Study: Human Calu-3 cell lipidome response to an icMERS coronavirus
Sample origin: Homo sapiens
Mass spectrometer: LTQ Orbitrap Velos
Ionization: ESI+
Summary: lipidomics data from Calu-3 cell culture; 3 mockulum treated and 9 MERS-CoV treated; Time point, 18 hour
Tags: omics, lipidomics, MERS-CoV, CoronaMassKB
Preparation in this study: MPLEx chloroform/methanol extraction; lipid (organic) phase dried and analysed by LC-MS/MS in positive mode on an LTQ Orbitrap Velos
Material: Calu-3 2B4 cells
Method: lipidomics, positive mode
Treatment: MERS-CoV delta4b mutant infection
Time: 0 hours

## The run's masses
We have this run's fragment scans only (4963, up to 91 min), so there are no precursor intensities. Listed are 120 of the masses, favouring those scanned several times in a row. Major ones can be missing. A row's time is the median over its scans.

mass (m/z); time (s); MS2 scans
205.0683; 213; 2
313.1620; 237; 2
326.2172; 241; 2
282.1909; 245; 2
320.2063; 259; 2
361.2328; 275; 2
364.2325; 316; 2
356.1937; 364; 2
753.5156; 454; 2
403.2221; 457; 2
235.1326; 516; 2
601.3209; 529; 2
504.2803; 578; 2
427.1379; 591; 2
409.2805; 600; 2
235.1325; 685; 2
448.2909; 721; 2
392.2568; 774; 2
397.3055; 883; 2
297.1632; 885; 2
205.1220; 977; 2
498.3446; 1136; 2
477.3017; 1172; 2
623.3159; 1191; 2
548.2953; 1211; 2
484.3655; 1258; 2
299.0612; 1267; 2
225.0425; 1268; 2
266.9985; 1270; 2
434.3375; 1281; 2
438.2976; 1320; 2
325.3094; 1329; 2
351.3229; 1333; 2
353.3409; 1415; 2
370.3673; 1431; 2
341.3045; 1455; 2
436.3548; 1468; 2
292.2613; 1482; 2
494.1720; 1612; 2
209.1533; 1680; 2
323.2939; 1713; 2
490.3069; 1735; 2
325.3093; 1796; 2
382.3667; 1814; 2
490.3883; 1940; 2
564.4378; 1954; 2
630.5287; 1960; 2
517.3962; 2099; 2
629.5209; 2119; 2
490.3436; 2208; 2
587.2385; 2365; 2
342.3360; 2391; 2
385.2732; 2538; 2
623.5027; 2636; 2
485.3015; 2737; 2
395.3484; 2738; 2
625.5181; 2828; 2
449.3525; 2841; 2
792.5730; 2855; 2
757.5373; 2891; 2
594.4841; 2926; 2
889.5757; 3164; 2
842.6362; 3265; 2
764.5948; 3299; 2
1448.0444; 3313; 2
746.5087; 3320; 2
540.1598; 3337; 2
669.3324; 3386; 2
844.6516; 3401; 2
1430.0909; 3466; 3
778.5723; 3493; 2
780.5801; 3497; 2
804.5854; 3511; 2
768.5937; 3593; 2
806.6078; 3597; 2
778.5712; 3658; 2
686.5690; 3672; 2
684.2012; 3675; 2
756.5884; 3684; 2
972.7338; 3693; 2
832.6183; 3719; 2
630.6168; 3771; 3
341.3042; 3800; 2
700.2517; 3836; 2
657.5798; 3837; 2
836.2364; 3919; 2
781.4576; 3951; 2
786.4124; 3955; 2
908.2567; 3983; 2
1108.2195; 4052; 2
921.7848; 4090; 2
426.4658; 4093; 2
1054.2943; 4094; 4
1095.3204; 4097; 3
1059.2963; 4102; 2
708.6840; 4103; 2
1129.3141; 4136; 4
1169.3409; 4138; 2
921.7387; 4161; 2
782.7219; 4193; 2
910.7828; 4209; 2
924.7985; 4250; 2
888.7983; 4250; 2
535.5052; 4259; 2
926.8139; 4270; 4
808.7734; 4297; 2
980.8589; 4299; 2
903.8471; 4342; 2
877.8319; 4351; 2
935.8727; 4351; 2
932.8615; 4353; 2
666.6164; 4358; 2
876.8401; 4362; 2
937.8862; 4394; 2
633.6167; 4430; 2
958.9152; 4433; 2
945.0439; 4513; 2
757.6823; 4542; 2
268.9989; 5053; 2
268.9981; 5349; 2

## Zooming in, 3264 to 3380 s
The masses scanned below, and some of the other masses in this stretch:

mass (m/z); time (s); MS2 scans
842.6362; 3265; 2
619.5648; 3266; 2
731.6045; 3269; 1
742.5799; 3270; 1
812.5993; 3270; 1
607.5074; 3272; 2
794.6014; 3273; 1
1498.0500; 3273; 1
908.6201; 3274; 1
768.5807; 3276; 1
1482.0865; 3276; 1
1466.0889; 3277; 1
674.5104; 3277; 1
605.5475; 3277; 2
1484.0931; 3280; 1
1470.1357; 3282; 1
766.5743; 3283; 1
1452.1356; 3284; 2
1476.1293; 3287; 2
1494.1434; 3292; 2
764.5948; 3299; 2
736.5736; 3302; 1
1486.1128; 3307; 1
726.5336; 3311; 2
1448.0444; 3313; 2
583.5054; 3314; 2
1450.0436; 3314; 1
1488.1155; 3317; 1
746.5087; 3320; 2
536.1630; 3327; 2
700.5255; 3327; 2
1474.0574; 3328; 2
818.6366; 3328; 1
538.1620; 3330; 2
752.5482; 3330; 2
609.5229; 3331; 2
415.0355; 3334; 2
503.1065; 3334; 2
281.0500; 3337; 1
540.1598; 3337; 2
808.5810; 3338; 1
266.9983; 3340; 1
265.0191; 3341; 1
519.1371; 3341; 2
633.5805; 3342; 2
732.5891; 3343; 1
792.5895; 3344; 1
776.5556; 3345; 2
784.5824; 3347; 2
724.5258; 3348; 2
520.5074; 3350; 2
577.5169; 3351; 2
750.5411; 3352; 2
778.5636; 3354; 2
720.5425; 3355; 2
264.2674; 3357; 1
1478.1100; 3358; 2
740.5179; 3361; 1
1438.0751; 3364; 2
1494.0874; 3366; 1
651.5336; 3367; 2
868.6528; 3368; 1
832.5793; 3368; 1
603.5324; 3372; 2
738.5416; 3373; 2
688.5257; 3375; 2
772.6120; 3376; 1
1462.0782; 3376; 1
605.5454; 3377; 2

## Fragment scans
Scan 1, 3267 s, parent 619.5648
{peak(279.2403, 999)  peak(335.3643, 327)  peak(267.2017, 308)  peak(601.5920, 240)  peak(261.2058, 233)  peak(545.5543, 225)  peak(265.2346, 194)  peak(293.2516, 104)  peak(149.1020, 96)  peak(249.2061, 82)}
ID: Ion formula C40H75O4+; adduct and structure open. A better scan would help confirm this. Some main peaks are unassigned, so the spectrum may be mixed.

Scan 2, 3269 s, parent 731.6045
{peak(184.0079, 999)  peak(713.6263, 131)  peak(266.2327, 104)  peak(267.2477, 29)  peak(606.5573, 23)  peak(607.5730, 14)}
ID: Ion formula C41H84N2O6P+; adduct and structure open.

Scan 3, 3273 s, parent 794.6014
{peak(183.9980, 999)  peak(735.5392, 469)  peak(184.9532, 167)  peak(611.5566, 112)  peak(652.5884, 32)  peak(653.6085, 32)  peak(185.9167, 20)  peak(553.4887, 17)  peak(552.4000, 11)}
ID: Ion formula probably C46H85NO7P+. A better scan would help confirm this. Some main peaks are unassigned, so the spectrum may be mixed.

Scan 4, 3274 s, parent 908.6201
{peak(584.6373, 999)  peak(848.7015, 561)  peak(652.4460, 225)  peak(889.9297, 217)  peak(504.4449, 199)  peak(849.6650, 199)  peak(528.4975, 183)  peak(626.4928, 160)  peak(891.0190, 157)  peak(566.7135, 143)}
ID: Ion formula probably C47H91NO13P+.

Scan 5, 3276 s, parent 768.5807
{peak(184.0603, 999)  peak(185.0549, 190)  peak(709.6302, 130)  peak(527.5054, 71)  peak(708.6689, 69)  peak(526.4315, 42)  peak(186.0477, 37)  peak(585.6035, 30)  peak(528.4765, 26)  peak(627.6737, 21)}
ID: Ion formula probably C44H81NO7P+. What was isolated is the M+2 isotope of that ion.

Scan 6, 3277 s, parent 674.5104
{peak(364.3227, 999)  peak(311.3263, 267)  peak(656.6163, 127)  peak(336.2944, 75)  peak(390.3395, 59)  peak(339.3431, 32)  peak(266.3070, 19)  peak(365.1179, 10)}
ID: Ion formula probably C37H73NO7P+.
Annotated peaks: 364.3227: C23H42NO2+

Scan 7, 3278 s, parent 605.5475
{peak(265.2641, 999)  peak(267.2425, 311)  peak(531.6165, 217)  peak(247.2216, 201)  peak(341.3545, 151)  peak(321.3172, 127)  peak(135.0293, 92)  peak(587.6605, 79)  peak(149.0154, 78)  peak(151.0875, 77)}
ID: Ion formula C39H73O4+; adduct and structure open. A better scan would help confirm this. Some main peaks are unassigned, so the spectrum may be mixed.

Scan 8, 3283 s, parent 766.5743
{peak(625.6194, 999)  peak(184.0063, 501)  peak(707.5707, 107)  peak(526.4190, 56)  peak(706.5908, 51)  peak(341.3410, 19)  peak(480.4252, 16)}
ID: Ion formula probably C44H81NO7P+. A better scan would help confirm this.

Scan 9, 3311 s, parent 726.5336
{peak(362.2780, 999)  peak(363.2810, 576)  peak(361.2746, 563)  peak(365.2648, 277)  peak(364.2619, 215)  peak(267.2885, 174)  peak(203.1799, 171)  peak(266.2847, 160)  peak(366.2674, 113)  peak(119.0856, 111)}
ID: By mass alone: 119.0856 C9H11+.

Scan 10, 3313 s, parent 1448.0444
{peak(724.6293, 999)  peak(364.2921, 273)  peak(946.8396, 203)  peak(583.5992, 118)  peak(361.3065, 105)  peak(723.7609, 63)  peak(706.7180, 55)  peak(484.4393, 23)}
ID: Ion formula probably C82H149N2O14P2+. Another ion of the same compound would help confirm this. Some main peaks are unassigned, so the spectrum may be mixed.

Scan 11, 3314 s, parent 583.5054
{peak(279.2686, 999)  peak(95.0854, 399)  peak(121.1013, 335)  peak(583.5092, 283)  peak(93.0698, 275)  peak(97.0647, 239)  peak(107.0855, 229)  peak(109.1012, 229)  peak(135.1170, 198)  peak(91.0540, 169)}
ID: Ion formula probably C39H67O3+.
Annotated peaks: 583.5092: C39H67O3+ precursor | 279.2686: C19H35O+ | 135.1170: C10H15+ | 121.1013: C9H13+ | 109.1012: C8H13+ | 107.0855: C8H11+ | 97.0647: C6H9O+ | 95.0854: C7H11+ | 93.0698: C7H9+ | 91.0540: C7H7+

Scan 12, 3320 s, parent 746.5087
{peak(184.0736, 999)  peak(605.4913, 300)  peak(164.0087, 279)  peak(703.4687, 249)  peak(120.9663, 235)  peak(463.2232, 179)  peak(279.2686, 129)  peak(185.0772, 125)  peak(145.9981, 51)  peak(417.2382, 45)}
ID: Ion formula probably C41H74NNaO7P+.
Annotated peaks: 703.4687: C39H69NaO7P+ loss of C2H5N | 463.2232: C23H37NaO6P+ | 417.2382: C19H39NaO6P+ | 279.2686: C19H35O+ | 164.0087: C2H8NNaO4P+ | 145.9981: C2H6NNaO3P+

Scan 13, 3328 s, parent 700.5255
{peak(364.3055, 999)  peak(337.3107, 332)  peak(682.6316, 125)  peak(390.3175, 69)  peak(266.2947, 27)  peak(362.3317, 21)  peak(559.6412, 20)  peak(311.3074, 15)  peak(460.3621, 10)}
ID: Ion formula C39H75NO7P+; adduct and structure open. A better scan would help confirm this.

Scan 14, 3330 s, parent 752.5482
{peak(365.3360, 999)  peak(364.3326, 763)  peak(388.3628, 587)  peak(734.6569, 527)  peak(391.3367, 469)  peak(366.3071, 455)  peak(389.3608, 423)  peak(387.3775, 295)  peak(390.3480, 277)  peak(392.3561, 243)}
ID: Ion formula probably C43H77NO7P+. What was isolated is the M+2 isotope of that ion.

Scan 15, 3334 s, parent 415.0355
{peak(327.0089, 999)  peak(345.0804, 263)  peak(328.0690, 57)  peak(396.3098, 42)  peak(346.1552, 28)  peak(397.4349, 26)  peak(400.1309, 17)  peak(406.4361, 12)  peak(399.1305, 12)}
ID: Likely inorganic or metal-containing ion. A better scan would help confirm this.

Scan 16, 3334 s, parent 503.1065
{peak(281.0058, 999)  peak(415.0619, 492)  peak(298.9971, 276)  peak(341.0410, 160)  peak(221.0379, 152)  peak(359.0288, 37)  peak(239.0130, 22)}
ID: Likely siloxane background ion. A better scan would help confirm this.

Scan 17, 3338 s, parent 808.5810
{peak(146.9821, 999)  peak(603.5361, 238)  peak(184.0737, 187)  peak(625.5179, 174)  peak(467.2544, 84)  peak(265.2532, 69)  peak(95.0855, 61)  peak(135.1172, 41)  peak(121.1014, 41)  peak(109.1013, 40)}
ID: Ion formula probably C44H84NNaO8P+. A better scan would help confirm this.
Annotated peaks: 603.5361: C39H71O4+ | 467.2544: C23H41NaO6P+ | 265.2532: C18H33O+ | 146.9821: C2H5NaO4P+ | 135.1172: C10H15+ | 121.1014: C9H13+ | 109.1013: C8H13+ | 95.0855: C7H11+

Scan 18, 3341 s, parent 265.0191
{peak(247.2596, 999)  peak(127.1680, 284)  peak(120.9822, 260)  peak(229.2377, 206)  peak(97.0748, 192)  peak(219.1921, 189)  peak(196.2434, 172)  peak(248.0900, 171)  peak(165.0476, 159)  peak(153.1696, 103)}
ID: Likely inorganic or metal-containing ion. A better scan would help confirm this.

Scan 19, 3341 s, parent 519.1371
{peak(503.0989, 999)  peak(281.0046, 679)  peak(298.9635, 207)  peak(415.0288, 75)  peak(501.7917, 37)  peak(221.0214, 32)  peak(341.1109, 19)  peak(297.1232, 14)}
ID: Likely siloxane background ion. A better scan would help confirm this.

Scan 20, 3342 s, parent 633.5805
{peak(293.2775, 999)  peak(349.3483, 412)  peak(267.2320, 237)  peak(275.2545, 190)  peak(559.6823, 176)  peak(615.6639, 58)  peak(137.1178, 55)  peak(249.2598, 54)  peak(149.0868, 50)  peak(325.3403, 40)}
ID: Ion formula probably C41H77O4+. A better scan would help confirm this. Some main peaks are unassigned, so the spectrum may be mixed.

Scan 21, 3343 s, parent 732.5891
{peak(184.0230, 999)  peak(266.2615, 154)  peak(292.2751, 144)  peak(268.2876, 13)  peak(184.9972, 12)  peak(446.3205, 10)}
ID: Ion formula probably C41H83NO7P+. A better scan would help confirm this.

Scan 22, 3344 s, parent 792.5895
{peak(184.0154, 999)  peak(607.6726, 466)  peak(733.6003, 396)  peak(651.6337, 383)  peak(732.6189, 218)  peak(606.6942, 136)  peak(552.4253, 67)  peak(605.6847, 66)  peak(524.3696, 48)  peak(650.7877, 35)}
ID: Likely the lipid PC 38:4 (C46H84NO8P, [M+H-H2O]+).
Annotated peaks: 651.6337: C45H81NO+• | 524.3696: C26H55NO7P+ | 184.0154: C7H7NO3P+

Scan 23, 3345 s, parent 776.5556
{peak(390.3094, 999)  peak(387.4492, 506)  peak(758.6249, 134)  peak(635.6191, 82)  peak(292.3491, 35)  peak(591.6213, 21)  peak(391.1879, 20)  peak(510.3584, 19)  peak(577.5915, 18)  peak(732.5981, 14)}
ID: Ion formula C45H79NO7P+; adduct and structure open. A better scan would help confirm this.

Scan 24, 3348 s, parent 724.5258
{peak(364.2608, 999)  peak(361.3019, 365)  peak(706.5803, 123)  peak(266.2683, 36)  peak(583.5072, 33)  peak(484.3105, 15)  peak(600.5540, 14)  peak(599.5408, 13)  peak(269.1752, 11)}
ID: Ion formula probably C41H75NO7P+.
Annotated peaks: 364.2608: C18H39NO4P+

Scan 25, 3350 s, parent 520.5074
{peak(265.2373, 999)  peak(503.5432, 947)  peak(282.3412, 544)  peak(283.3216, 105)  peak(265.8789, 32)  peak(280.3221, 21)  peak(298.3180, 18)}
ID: Ion formula C34H66NO2+; adduct and structure open. A better scan would help confirm this. Some main peaks are unassigned, so the spectrum may be mixed.

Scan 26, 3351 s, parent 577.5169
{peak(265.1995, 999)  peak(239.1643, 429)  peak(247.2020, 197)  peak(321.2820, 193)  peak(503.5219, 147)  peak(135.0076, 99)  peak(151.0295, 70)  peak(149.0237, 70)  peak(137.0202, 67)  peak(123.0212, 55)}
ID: Ion formula C37H69O4+; adduct and structure open. A better scan would help confirm this. Some main peaks are unassigned, so the spectrum may be mixed.

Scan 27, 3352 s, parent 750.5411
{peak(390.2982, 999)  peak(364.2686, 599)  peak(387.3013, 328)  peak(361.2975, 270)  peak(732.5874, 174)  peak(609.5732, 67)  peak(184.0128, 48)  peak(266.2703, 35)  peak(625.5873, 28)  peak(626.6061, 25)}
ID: Ion formula probably C43H77NO7P+. A better scan would help confirm this.

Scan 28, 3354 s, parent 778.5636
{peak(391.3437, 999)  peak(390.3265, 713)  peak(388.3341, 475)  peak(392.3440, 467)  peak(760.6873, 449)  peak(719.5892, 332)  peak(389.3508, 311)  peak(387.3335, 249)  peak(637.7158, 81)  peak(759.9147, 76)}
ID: Ion formula probably C45H79NO7P+. What was isolated is the M+2 isotope of that ion.

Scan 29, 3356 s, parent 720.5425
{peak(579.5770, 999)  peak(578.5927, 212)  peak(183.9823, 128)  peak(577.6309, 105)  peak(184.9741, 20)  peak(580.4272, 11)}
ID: Ion formula probably C39H77NO8P+. What was isolated is the M+2 isotope of that ion.

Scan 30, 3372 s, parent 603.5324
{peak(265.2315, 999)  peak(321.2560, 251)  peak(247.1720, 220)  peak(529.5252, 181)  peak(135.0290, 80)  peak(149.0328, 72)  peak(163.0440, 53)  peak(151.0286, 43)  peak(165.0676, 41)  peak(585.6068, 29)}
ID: Ion formula probably C39H71O4+. Some main peaks are unassigned, so the spectrum may be mixed.

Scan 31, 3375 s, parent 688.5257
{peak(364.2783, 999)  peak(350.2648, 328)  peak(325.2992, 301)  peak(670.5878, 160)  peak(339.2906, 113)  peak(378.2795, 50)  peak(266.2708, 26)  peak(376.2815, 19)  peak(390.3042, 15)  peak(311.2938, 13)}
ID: C38H75NO7P+; most likely C38H74NO7P as [M+H]+. No structure assigned. Class: Glycerophospholipids. A better scan would help confirm this.
Annotated peaks: 378.2795: C26H36NO+ | 339.2906: C21H39O3+

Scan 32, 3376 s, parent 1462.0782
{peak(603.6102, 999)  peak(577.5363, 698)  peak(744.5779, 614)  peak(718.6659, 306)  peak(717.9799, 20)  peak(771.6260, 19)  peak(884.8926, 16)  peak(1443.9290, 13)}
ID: Ion formula probably C78H156N2NaO16P2+. Another ion of the same compound would help confirm this. Some main peaks are unassigned, so the spectrum may be mixed.

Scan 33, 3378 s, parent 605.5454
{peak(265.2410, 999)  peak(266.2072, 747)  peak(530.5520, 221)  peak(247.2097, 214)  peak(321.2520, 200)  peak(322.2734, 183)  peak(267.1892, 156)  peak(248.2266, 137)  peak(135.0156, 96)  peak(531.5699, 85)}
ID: Ion formula C39H73O4+; adduct and structure open. A better scan would help confirm this. Some main peaks are unassigned, so the spectrum may be mixed.

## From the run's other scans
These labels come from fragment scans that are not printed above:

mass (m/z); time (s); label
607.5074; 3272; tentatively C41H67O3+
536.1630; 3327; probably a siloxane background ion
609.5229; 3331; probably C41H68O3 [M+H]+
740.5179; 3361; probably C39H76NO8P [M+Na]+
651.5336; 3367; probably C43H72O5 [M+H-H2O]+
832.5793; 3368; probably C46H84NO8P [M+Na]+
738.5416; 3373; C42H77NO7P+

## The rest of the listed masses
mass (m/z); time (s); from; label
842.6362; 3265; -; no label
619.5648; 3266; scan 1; probably C40H75O4+ (the spectrum may be mixed)
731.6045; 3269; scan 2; probably C41H84N2O6P+
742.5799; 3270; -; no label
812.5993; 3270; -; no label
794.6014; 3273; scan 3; tentatively C46H85NO7P+ (the spectrum may be mixed)
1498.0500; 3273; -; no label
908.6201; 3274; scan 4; tentatively C47H91NO13P+
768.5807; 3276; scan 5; perhaps an isotope peak of C44H81NO7P+
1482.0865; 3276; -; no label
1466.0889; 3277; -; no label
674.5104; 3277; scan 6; tentatively C37H73NO7P+
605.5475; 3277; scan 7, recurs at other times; probably C39H73O4+ (the spectrum may be mixed) (perhaps background, or a peak's tail)
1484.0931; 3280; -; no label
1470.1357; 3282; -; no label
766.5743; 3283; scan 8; tentatively C44H81NO7P+
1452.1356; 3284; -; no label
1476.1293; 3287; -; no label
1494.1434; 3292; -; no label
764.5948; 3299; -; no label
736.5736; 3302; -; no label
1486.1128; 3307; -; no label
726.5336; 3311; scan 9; no label
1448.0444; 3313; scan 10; tentatively C82H149N2O14P2+ (the spectrum may be mixed)
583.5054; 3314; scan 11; tentatively C39H67O3+
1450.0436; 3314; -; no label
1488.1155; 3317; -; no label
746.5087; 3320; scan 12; tentatively C41H74NNaO7P+
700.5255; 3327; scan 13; probably C39H75NO7P+
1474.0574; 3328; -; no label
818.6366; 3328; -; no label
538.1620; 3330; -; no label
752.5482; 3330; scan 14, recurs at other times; perhaps an isotope peak of C43H77NO7P+ (perhaps background, or a peak's tail)
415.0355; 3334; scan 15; probably an inorganic or metal-containing ion
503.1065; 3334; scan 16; probably a siloxane background ion
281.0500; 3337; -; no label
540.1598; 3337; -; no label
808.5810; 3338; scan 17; tentatively C44H84NNaO8P+
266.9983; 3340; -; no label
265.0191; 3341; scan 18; probably an inorganic or metal-containing ion
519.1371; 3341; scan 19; probably a siloxane background ion
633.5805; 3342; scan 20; tentatively C41H77O4+ (the spectrum may be mixed)
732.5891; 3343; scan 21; tentatively C41H83NO7P+
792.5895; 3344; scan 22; likely PC 38:4, C46H84NO8P [M+H-H2O]+
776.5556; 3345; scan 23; probably C45H79NO7P+
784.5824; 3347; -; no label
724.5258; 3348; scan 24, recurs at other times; tentatively C41H75NO7P+ (perhaps background, or a peak's tail)
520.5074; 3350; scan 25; probably C34H66NO2+ (the spectrum may be mixed)
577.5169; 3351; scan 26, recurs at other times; probably C37H69O4+ (the spectrum may be mixed) (perhaps background, or a peak's tail)
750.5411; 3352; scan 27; tentatively C43H77NO7P+
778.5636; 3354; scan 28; perhaps an isotope peak of C45H79NO7P+
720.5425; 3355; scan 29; perhaps an isotope peak of C39H77NO8P+
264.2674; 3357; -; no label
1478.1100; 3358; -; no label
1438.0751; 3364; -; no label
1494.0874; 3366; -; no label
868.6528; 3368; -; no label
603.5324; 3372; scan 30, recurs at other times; tentatively C39H71O4+ (the spectrum may be mixed) (perhaps background, or a peak's tail)
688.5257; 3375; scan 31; probably C38H74NO7P [M+H]+
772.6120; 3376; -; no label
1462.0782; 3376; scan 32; tentatively C78H156N2NaO16P2+ (the spectrum may be mixed)
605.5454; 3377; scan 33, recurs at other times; probably C39H73O4+ (the spectrum may be mixed) (perhaps background, or a peak's tail)